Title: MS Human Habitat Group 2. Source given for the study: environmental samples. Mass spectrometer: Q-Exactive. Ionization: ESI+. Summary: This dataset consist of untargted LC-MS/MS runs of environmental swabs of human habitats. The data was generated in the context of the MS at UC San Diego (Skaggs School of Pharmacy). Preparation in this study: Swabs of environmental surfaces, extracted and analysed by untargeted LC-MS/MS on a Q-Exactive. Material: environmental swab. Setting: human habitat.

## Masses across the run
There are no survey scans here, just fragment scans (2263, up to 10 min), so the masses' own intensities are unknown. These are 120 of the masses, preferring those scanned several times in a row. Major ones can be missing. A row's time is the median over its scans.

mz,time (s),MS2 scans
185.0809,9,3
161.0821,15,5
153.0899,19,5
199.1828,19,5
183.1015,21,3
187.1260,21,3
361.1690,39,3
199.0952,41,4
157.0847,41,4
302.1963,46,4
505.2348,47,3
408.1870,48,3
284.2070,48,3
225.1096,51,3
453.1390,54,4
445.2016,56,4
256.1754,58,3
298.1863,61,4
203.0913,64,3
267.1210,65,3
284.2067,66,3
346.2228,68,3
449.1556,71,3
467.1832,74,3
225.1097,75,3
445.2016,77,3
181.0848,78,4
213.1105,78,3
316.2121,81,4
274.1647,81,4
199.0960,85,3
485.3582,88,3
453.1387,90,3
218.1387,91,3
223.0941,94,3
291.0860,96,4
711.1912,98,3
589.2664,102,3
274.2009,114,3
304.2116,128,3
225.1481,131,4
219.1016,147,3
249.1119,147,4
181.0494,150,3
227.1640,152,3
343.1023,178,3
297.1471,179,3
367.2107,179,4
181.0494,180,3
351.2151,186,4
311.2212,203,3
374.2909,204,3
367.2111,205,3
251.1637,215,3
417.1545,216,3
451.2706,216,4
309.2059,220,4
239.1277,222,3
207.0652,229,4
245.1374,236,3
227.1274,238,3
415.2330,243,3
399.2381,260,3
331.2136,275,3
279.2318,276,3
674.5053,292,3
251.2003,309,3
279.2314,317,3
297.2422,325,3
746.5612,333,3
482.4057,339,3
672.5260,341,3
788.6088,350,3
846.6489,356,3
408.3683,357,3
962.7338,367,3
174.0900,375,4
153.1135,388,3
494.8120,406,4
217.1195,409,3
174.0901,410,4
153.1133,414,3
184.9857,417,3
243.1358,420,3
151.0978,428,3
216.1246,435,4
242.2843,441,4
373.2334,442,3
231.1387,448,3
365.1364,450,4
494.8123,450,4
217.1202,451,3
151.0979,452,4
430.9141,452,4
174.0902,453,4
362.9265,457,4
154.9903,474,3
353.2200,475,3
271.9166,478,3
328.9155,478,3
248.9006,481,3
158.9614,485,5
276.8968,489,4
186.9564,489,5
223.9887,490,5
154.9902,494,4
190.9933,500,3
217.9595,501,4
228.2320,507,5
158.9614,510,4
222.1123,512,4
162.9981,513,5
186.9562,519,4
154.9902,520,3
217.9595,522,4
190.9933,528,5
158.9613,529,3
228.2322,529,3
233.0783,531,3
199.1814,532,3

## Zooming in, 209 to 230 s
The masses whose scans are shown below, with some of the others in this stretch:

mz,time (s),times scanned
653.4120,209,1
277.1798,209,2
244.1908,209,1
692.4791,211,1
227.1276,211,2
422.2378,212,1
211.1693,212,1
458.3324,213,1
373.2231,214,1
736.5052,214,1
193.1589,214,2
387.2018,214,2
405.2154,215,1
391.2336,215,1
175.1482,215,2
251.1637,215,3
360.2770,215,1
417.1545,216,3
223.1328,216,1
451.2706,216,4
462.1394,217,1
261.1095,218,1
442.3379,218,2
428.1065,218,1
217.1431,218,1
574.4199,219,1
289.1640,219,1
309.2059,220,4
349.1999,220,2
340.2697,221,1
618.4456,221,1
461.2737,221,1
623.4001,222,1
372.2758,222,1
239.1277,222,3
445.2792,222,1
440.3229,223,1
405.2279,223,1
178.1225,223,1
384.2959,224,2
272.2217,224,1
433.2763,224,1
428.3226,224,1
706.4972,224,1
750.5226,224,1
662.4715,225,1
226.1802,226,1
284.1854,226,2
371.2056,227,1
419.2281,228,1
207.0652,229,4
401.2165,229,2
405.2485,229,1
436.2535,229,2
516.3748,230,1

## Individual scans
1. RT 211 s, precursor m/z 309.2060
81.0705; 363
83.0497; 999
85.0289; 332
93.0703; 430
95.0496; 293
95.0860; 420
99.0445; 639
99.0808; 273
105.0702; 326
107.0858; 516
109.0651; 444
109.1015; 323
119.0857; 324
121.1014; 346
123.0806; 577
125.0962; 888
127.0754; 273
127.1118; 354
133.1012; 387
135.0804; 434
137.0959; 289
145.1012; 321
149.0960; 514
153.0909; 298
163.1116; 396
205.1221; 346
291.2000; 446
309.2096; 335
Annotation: The ion is C18H29O4+.
Peaks: 81.0705: C6H9+; 83.0497: C5H7O+; 85.0289: C4H5O2+; 93.0703: C7H9+; 95.0496: C6H7O+; 95.0860: C7H11+; 99.0445: C5H7O2+; 99.0808: C6H11O+; 105.0702: C8H9+; 107.0858: C8H11+; 109.0651: C7H9O+; 109.1015: C8H13+; 119.0857: C9H11+; 121.1014: C9H13+; 123.0806: C8H11O+; 125.0962: C8H13O+; 127.0754: C7H11O2+; 127.1118: C8H15O+; 133.1012: C10H13+; 135.0804: C9H11O+; 137.0959: C9H13O+; 145.1012: C11H13+; 149.0960: C10H13O+; 153.0909: C9H13O2+; 163.1116: C11H15O+; 205.1221: C13H17O2+; 309.2096: precursor

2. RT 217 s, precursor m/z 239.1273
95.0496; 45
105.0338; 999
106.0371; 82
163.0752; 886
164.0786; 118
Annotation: Ion C13H19O4+, likely [M+H]+ of C13H18O4; structure open. Class: Benzene and substituted derivatives.
Peaks: 95.0496: C6H7O+; 105.0338: C7H5O+; 163.0752: C10H11O2+ (loss of C3H8O2)

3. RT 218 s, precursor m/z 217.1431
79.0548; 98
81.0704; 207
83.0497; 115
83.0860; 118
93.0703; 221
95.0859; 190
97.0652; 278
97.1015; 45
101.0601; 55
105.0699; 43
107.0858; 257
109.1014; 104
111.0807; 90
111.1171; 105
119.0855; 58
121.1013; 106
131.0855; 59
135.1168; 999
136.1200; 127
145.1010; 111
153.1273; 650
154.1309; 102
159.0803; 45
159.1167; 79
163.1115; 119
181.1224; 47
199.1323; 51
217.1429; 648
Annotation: The ion is C11H21O4+. Class: Fatty Acyls.
Peaks: 79.0548: C6H7+; 81.0704: C6H9+; 83.0497: C5H7O+; 83.0860: C6H11+; 93.0703: C7H9+; 95.0859: C7H11+; 97.0652: C6H9O+; 97.1015: C7H13+; 101.0601: C5H9O2+; 105.0699: C8H9+; 107.0858: C8H11+; 109.1014: C8H13+; 111.0807: C7H11O+; 111.1171: C8H15+; 119.0855: C9H11+; 121.1013: C9H13+; 131.0855: C10H11+; 135.1168: C10H15+; 145.1010: C11H13+; 153.1273: C10H17O+ (loss of CH2O2 + H2O); 163.1115: C11H15O+ (loss of 3 H2O); 181.1224: C11H17O2+ (loss of 2 H2O); 217.1429: precursor

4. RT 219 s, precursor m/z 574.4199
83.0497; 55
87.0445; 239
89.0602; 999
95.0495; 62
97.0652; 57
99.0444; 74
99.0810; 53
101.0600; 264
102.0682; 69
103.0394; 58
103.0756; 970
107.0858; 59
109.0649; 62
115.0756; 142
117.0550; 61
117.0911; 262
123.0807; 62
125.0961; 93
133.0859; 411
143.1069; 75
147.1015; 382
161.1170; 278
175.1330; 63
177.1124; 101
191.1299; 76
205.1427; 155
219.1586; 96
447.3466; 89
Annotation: Fragments with one fitting formula: 147.1015 C7H15O3+, 143.1069 C8H15O2+, 133.0859 C6H13O3+, 125.0961 C8H13O+, 123.0807 C8H11O+, 117.0911 C6H13O2+, 117.0550 C5H9O3+, 115.0756 C6H11O2+, 109.0649 C7H9O+, 107.0858 C8H11+, 103.0756 C5H11O2+, 103.0394 C4H7O3+, 101.0600 C5H9O2+, 99.0810 C6H11O+, 99.0444 C5H7O2+, 97.0652 C6H9O+, 95.0495 C6H7O+, 89.0602 C4H9O2+, 87.0445 C4H7O2+, 83.0497 C5H7O+. Possible markers: 133.0859 (polyethylene glycol unit), 89.0602 (polyethylene glycol unit).

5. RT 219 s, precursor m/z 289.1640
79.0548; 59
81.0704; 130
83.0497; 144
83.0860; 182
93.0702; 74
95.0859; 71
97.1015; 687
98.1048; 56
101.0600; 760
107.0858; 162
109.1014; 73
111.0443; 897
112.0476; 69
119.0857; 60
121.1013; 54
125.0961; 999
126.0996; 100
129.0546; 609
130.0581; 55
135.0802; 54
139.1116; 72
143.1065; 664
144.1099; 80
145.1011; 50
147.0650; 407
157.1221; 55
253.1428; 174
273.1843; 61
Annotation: The ion is C14H25O6+.
Peaks: 79.0548: C6H7+; 81.0704: C6H9+; 83.0497: C5H7O+; 83.0860: C6H11+; 93.0702: C7H9+; 95.0859: C7H11+; 97.1015: C7H13+; 101.0600: C5H9O2+; 107.0858: C8H11+; 109.1014: C8H13+; 111.0443: C6H7O2+; 119.0857: C9H11+; 121.1013: C9H13+; 125.0961: C8H13O+; 129.0546: C6H9O3+; 135.0802: C9H11O+; 139.1116: C9H15O+; 143.1065: C8H15O2+; 145.1011: C11H13+; 147.0650: C6H11O4+; 157.1221: C9H17O2+

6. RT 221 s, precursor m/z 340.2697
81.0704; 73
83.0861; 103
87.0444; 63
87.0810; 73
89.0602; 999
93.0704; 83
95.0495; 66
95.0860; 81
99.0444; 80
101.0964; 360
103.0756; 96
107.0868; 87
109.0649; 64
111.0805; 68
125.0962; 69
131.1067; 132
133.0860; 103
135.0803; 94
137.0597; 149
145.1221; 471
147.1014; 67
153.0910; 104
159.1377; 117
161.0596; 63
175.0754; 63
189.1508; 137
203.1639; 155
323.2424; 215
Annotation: Ion C16H38NO6+, likely [M+NH4]+ of C16H34O6; structure open. Class: Organooxygen compounds.
Peaks: 81.0704: C6H9+; 83.0861: C6H11+; 87.0444: C4H7O2+; 87.0810: C5H11O+; 89.0602: C4H9O2+; 93.0704: C7H9+; 95.0495: C6H7O+; 95.0860: C7H11+; 99.0444: C5H7O2+; 101.0964: C6H13O+; 103.0756: C5H11O2+; 109.0649: C7H9O+; 111.0805: C7H11O+; 125.0962: C8H13O+; 131.1067: C7H15O2+; 133.0860: C6H13O3+; 135.0803: C9H11O+; 137.0597: C8H9O2+; 145.1221: C8H17O2+; 147.1014: C7H15O3+; 153.0910: C9H13O2+; 159.1377: C9H19O2+; 323.2424: C16H35O6+ (loss of NH3)

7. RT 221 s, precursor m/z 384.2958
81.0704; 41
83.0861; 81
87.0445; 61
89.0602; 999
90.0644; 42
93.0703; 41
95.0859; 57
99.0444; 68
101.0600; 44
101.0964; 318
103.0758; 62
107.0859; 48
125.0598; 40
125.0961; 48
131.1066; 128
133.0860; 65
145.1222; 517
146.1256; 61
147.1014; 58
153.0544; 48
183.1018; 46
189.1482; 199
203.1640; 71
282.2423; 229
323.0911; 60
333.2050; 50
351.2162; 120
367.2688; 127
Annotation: Ion C18H42NO7+, likely [M+NH4]+ of C18H38O7; structure open. Class: Organooxygen compounds.
Structure candidates for C18H38O7 [M+NH4]+, most likely first: 0.20 CCCCOCCOCCOCCOCCOCCOCCOCC; 0.80 something else
Peaks: 81.0704: C6H9+; 83.0861: C6H11+; 87.0445: C4H7O2+; 89.0602: C4H9O2+; 93.0703: C7H9+; 95.0859: C7H11+; 99.0444: C5H7O2+; 101.0600: C5H9O2+; 101.0964: C6H13O+; 103.0758: C5H11O2+; 107.0859: C8H11+; 125.0598: C7H9O2+; 125.0961: C8H13O+; 131.1066: C7H15O2+; 133.0860: C6H13O3+; 145.1222: C8H17O2+; 147.1014: C7H15O3+; 153.0544: C8H9O3+; 183.1018: C10H15O3+; 189.1482: C10H21O3+; 203.1640: C11H23O3+; 367.2688: C18H39O7+ (loss of NH3)

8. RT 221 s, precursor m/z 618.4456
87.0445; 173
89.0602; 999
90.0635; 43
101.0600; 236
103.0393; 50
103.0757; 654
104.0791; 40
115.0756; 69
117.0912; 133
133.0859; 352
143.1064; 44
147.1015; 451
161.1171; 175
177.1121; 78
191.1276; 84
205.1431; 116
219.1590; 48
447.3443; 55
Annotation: Fragments with one fitting formula: 161.1171 C8H17O3+, 147.1015 C7H15O3+, 133.0859 C6H13O3+, 117.0912 C6H13O2+, 115.0756 C6H11O2+, 103.0757 C5H11O2+, 101.0600 C5H9O2+, 89.0602 C4H9O2+, 87.0445 C4H7O2+. Possible markers: 133.0859 (polyethylene glycol unit), 89.0602 (polyethylene glycol unit).

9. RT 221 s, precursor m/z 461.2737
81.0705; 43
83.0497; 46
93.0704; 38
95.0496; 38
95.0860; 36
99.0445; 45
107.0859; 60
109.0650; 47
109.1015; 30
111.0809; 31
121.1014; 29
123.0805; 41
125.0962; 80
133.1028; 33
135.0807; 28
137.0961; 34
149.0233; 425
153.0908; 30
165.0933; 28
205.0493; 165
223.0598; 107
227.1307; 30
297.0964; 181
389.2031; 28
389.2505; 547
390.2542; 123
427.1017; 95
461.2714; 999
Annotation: Fragments with one fitting formula: 149.0233 C8H5O3+, 137.0961 C9H13O+, 135.0807 C9H11O+, 125.0962 C8H13O+, 123.0805 C8H11O+, 121.1014 C9H13+, 111.0809 C7H11O+, 109.1015 C8H13+, 109.0650 C7H9O+, 107.0859 C8H11+, 99.0445 C5H7O2+, 95.0860 C7H11+, 95.0496 C6H7O+, 93.0704 C7H9+, 83.0497 C5H7O+, 81.0705 C6H9+. Possible markers: 149.0233 (phthalate).

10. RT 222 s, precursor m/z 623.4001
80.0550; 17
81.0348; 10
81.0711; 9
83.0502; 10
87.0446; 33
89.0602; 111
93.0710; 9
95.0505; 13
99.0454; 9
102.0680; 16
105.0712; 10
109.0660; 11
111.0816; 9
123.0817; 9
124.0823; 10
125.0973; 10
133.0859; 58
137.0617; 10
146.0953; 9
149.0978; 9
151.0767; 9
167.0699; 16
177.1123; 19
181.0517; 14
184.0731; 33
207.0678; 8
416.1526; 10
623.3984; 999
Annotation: Fragments with one fitting formula: 133.0859 C6H13O3+, 89.0602 C4H9O2+, 87.0446 C4H7O2+. Possible markers: 133.0859 (polyethylene glycol unit), 89.0602 (polyethylene glycol unit).

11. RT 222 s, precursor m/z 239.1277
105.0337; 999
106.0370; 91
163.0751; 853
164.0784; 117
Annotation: Ion C13H19O4+, likely [M+H]+ of C13H18O4; structure open. Class: Benzene and substituted derivatives.
Peaks: 105.0337: C7H5O+; 163.0751: C10H11O2+ (loss of C3H8O2)

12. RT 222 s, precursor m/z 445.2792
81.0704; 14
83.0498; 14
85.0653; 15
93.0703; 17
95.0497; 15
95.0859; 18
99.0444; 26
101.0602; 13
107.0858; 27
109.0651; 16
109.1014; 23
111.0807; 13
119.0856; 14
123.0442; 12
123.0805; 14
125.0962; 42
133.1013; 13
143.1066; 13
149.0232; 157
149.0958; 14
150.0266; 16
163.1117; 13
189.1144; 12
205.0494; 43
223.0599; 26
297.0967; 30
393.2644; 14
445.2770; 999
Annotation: Fragments with one fitting formula: 163.1117 C11H15O+, 149.0232 C8H5O3+, 143.1066 C8H15O2+, 133.1013 C10H13+, 125.0962 C8H13O+, 123.0805 C8H11O+, 123.0442 C7H7O2+, 119.0856 C9H11+, 111.0807 C7H11O+, 109.1014 C8H13+, 109.0651 C7H9O+, 107.0858 C8H11+, 101.0602 C5H9O2+, 99.0444 C5H7O2+, 95.0859 C7H11+, 95.0497 C6H7O+, 93.0703 C7H9+, 85.0653 C5H9O+, 83.0498 C5H7O+, 81.0704 C6H9+. Possible markers: 149.0232 (phthalate).

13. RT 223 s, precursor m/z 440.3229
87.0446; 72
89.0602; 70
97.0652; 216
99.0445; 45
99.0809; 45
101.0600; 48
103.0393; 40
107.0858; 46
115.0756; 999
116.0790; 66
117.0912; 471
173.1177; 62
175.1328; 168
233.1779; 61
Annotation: Fragments with one fitting formula: 173.1177 C9H17O3+, 117.0912 C6H13O2+, 115.0756 C6H11O2+, 97.0652 C6H9O+, 89.0602 C4H9O2+, 87.0446 C4H7O2+.

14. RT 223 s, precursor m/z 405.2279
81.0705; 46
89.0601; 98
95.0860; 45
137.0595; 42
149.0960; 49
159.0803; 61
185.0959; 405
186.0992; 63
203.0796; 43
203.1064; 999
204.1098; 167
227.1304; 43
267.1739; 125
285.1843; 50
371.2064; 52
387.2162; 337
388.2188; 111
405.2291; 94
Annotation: Ion C23H33O6+, likely [M+H]+ of C23H32O6; structure open.
Peaks: 81.0705: C6H9+; 95.0860: C7H11+; 137.0595: C8H9O2+; 149.0960: C10H13O+; 159.0803: C11H11O+; 185.0959: C13H13O+; 203.1064: C13H15O2+; 267.1739: C19H23O+; 387.2162: C23H31O5+ (loss of H2O); 405.2291: precursor

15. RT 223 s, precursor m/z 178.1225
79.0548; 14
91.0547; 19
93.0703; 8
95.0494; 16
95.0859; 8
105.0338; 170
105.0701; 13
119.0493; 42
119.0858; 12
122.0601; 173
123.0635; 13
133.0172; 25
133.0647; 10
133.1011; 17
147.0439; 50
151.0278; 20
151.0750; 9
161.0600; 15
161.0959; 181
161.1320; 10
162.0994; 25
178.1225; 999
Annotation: Ion C11H16NO+, likely [M+H]+ of C11H15NO; structure open.
Peaks: 79.0548: C6H7+ (loss of C5H9NO); 91.0547: C7H7+ (loss of C4H9NO); 93.0703: C7H9+ (loss of C4H7NO); 95.0494: C6H7O+ (loss of C5H9N); 95.0859: C7H11+ (loss of C4H5NO); 105.0338: C7H5O+ (loss of C4H11N); 105.0701: C8H9+ (loss of C3H7NO); 119.0493: C8H7O+ (loss of C3H9N); 119.0858: C9H11+ (loss of C2H5NO); 122.0601: C7H8NO+ (loss of C4H8); 133.0647: C9H9O+ (loss of C2H7N); 133.1011: C10H13+ (loss of CH3NO); 161.0959: C11H13O+ (loss of NH3); 178.1225: precursor

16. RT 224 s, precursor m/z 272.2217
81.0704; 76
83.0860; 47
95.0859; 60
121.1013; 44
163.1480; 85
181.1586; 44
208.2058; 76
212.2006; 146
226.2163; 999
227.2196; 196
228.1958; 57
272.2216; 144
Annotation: Ion C15H30NO3+, likely [M+H]+ of C15H29NO3; structure open.
Peaks: 81.0704: C6H9+; 83.0860: C6H11+; 95.0859: C7H11+; 121.1013: C9H13+; 163.1480: C12H19+; 181.1586: C12H21O+ (loss of C3H9NO2); 208.2058: C14H26N+ (loss of CH2O2 + H2O); 212.2006: C13H26NO+ (loss of C2H4O2); 226.2163: C14H28NO+ (loss of CH2O2); 228.1958: C13H26NO2+ (loss of C2H4O); 272.2216: precursor

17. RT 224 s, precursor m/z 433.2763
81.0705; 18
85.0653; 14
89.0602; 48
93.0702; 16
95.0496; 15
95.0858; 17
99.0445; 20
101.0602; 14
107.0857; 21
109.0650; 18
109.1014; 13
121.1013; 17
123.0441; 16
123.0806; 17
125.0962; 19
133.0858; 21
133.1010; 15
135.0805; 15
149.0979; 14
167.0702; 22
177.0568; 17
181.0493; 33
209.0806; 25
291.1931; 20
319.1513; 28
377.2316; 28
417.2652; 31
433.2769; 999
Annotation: Ion C20H42NaO8+, likely [M+Na]+ of C20H42O8; structure open. Class: Organooxygen compounds. This ion alone may not settle the call.
Peaks: 81.0705: C6H9+; 85.0653: C5H9O+; 89.0602: C4H9O2+; 93.0702: C7H9+; 95.0496: C6H7O+; 95.0858: C7H11+; 99.0445: C5H7O2+; 101.0602: C5H9O2+; 107.0857: C8H11+; 109.0650: C7H9O+; 109.1014: C8H13+; 121.1013: C9H13+; 123.0441: C7H7O2+; 123.0806: C8H11O+; 125.0962: C8H13O+; 133.0858: C6H13O3+; 133.1010: C10H13+; 135.0805: C9H11O+; 167.0702: C9H11O3+; 433.2769: precursor

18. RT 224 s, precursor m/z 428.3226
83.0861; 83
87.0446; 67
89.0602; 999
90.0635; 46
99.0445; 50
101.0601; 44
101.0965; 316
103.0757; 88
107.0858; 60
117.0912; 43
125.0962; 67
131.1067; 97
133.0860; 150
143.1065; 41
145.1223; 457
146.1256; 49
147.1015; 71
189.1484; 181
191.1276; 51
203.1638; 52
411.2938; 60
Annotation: Appears at about the same time as scan 17, and the two masses fit one molecule, C20H42O8, as [M+Na]+ there and [M+NH4]+ here. So this ion is probably C20H46NO8+.
Peaks: 83.0861: C6H11+; 87.0446: C4H7O2+; 89.0602: C4H9O2+; 99.0445: C5H7O2+; 101.0601: C5H9O2+; 101.0965: C6H13O+; 103.0757: C5H11O2+; 107.0858: C8H11+; 117.0912: C6H13O2+; 125.0962: C8H13O+; 131.1067: C7H15O2+; 133.0860: C6H13O3+; 143.1065: C8H15O2+; 145.1223: C8H17O2+; 147.1015: C7H15O3+; 189.1484: C10H21O3+; 191.1276: C9H19O4+; 203.1638: C11H23O3+

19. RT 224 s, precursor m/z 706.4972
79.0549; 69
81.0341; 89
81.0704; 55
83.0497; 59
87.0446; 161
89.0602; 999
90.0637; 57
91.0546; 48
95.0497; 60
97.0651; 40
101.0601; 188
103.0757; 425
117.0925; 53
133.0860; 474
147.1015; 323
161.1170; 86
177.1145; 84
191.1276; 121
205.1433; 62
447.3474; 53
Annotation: Ion formula probably C33H72NO14+.
Peaks: 79.0549: C6H7+; 81.0341: C5H5O+; 81.0704: C6H9+; 83.0497: C5H7O+; 87.0446: C4H7O2+; 89.0602: C4H9O2+; 91.0546: C7H7+; 95.0497: C6H7O+; 97.0651: C6H9O+; 101.0601: C5H9O2+; 103.0757: C5H11O2+; 133.0860: C6H13O3+; 147.1015: C7H15O3+; 161.1170: C8H17O3+; 191.1276: C9H19O4+; 205.1433: C10H21O4+

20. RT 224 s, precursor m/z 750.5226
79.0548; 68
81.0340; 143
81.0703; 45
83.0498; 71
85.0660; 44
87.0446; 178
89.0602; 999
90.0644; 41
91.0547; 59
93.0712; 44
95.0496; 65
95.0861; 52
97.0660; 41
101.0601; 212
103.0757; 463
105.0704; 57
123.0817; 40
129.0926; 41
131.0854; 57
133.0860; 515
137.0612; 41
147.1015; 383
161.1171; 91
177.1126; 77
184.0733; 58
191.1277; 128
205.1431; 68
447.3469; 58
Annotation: Fragments with one fitting formula: 161.1171 C8H17O3+, 147.1015 C7H15O3+, 133.0860 C6H13O3+, 131.0854 C10H11+, 105.0704 C8H9+, 103.0757 C5H11O2+, 101.0601 C5H9O2+, 95.0861 C7H11+, 95.0496 C6H7O+, 91.0547 C7H7+, 89.0602 C4H9O2+, 87.0446 C4H7O2+, 83.0498 C5H7O+, 81.0340 C5H5O+, 79.0548 C6H7+. Possible markers: 133.0860 (polyethylene glycol unit), 89.0602 (polyethylene glycol unit).

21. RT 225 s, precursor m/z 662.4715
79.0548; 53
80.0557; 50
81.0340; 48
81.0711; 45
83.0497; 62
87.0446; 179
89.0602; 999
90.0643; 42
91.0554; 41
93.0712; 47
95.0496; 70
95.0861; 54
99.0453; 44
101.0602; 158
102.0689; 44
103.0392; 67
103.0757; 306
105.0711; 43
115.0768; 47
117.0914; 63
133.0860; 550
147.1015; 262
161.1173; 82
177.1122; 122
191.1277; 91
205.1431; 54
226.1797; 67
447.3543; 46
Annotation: Ion C31H68NO13+, likely [M+NH4]+ of C31H64O13; structure open. Class: Organooxygen compounds.
Peaks: 79.0548: C6H7+; 81.0340: C5H5O+; 83.0497: C5H7O+; 87.0446: C4H7O2+; 89.0602: C4H9O2+; 95.0496: C6H7O+; 95.0861: C7H11+; 101.0602: C5H9O2+; 103.0392: C4H7O3+; 103.0757: C5H11O2+; 105.0711: C8H9+; 117.0914: C6H13O2+; 133.0860: C6H13O3+; 147.1015: C7H15O3+; 161.1173: C8H17O3+; 177.1122: C8H17O4+; 191.1277: C9H19O4+; 205.1431: C10H21O4+; 226.1797: C13H24NO2+

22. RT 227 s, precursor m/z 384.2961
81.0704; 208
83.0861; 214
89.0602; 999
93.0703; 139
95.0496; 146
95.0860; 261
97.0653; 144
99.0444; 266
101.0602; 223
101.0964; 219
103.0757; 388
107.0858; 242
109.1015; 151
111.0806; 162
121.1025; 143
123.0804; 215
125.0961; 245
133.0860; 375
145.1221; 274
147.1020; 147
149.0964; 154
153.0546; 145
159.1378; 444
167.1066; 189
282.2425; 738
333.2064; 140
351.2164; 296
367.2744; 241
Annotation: The ion is C18H42NO7+. Class: Organooxygen compounds.
Peaks: 81.0704: C6H9+; 83.0861: C6H11+; 89.0602: C4H9O2+; 93.0703: C7H9+; 95.0496: C6H7O+; 95.0860: C7H11+; 97.0653: C6H9O+; 99.0444: C5H7O2+; 101.0602: C5H9O2+; 101.0964: C6H13O+; 103.0757: C5H11O2+; 107.0858: C8H11+; 109.1015: C8H13+; 111.0806: C7H11O+; 123.0804: C8H11O+; 125.0961: C8H13O+; 133.0860: C6H13O3+; 145.1221: C8H17O2+; 147.1020: C7H15O3+; 149.0964: C10H13O+; 153.0546: C8H9O3+; 159.1378: C9H19O2+; 167.1066: C10H15O2+; 282.2425: C17H32NO2+

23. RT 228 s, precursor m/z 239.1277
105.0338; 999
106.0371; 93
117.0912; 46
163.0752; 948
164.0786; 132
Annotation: Ion C13H19O4+, likely [M+H]+ of C13H18O4; structure open. Class: Benzene and substituted derivatives.
Peaks: 105.0338: C7H5O+; 117.0912: C6H13O2+; 163.0752: C10H11O2+ (loss of C3H8O2)

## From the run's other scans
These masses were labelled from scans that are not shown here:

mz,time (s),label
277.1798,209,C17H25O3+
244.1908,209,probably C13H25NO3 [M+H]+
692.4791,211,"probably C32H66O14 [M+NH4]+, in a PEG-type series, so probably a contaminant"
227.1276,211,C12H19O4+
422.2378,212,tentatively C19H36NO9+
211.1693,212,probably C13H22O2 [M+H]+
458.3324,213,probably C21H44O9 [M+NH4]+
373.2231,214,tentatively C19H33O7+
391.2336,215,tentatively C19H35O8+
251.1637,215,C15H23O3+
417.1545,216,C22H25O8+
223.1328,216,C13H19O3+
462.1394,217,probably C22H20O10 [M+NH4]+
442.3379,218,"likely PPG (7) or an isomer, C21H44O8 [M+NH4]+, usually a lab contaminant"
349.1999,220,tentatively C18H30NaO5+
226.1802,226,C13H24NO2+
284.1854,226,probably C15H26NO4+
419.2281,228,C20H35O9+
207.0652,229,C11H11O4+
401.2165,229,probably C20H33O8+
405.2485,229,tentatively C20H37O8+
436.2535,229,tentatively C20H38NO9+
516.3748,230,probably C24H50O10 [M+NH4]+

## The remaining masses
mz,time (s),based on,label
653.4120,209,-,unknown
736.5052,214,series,"likely a PEG-type polymer or detergent, in a series with steps of C2H4O"
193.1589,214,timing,probably [M+H-H2O]+ of the molecule that gives 211.1693 (C13H22O2)
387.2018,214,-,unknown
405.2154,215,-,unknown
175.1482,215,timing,probably [M+H-2H2O]+ of the molecule that gives 211.1693 (C13H22O2)
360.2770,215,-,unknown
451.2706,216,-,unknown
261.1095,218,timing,probably [M+Na]+ of the molecule that gives 239.1277 (C13H18O4)
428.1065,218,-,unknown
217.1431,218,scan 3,C11H21O4+
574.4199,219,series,"likely a PEG-type polymer or detergent, in a series with steps of C2H4O"
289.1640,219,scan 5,C14H25O6+
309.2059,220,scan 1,C18H29O4+
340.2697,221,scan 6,probably C16H34O6 [M+NH4]+
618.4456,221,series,"likely a PEG-type polymer or detergent, in a series with steps of C2H4O"
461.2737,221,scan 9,unknown
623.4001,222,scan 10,unknown
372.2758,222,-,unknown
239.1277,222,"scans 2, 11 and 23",probably C13H18O4 [M+H]+
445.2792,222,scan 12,unknown
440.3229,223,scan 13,unknown
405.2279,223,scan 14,probably C23H32O6 [M+H]+
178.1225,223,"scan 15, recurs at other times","probably C11H15NO [M+H]+ (perhaps background, or a peak's tail)"
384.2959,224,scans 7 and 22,probably C18H38O7 [M+NH4]+
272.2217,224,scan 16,probably C15H29NO3 [M+H]+
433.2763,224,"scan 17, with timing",probably [M+Na]+ of the molecule that gives 428.3226 (C20H42O8)
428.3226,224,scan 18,probably C20H42O8 [M+NH4]+
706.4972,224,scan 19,"tentatively C33H72NO14+, in a PEG-type series, so probably a contaminant"
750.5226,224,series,"likely a PEG-type polymer or detergent, in a series with steps of C2H4O"
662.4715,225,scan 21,"probably C31H64O13 [M+NH4]+, in a PEG-type series, so probably a contaminant"
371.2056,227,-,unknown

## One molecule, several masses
- At 212 s, 3 masses probably come from one molecule, C13H22O2: 211.1693 [M+H]+, 193.1589 [M+H-H2O]+ and 175.1482 [M+H-2H2O]+.
- At 222 s, 2 masses probably come from one molecule, C13H18O4: 239.1277 [M+H]+ and 261.1095 [M+Na]+.
- At 224 s, 2 masses probably come from one molecule, C20H42O8: 428.3226 [M+NH4]+ and 433.2763 [M+Na]+.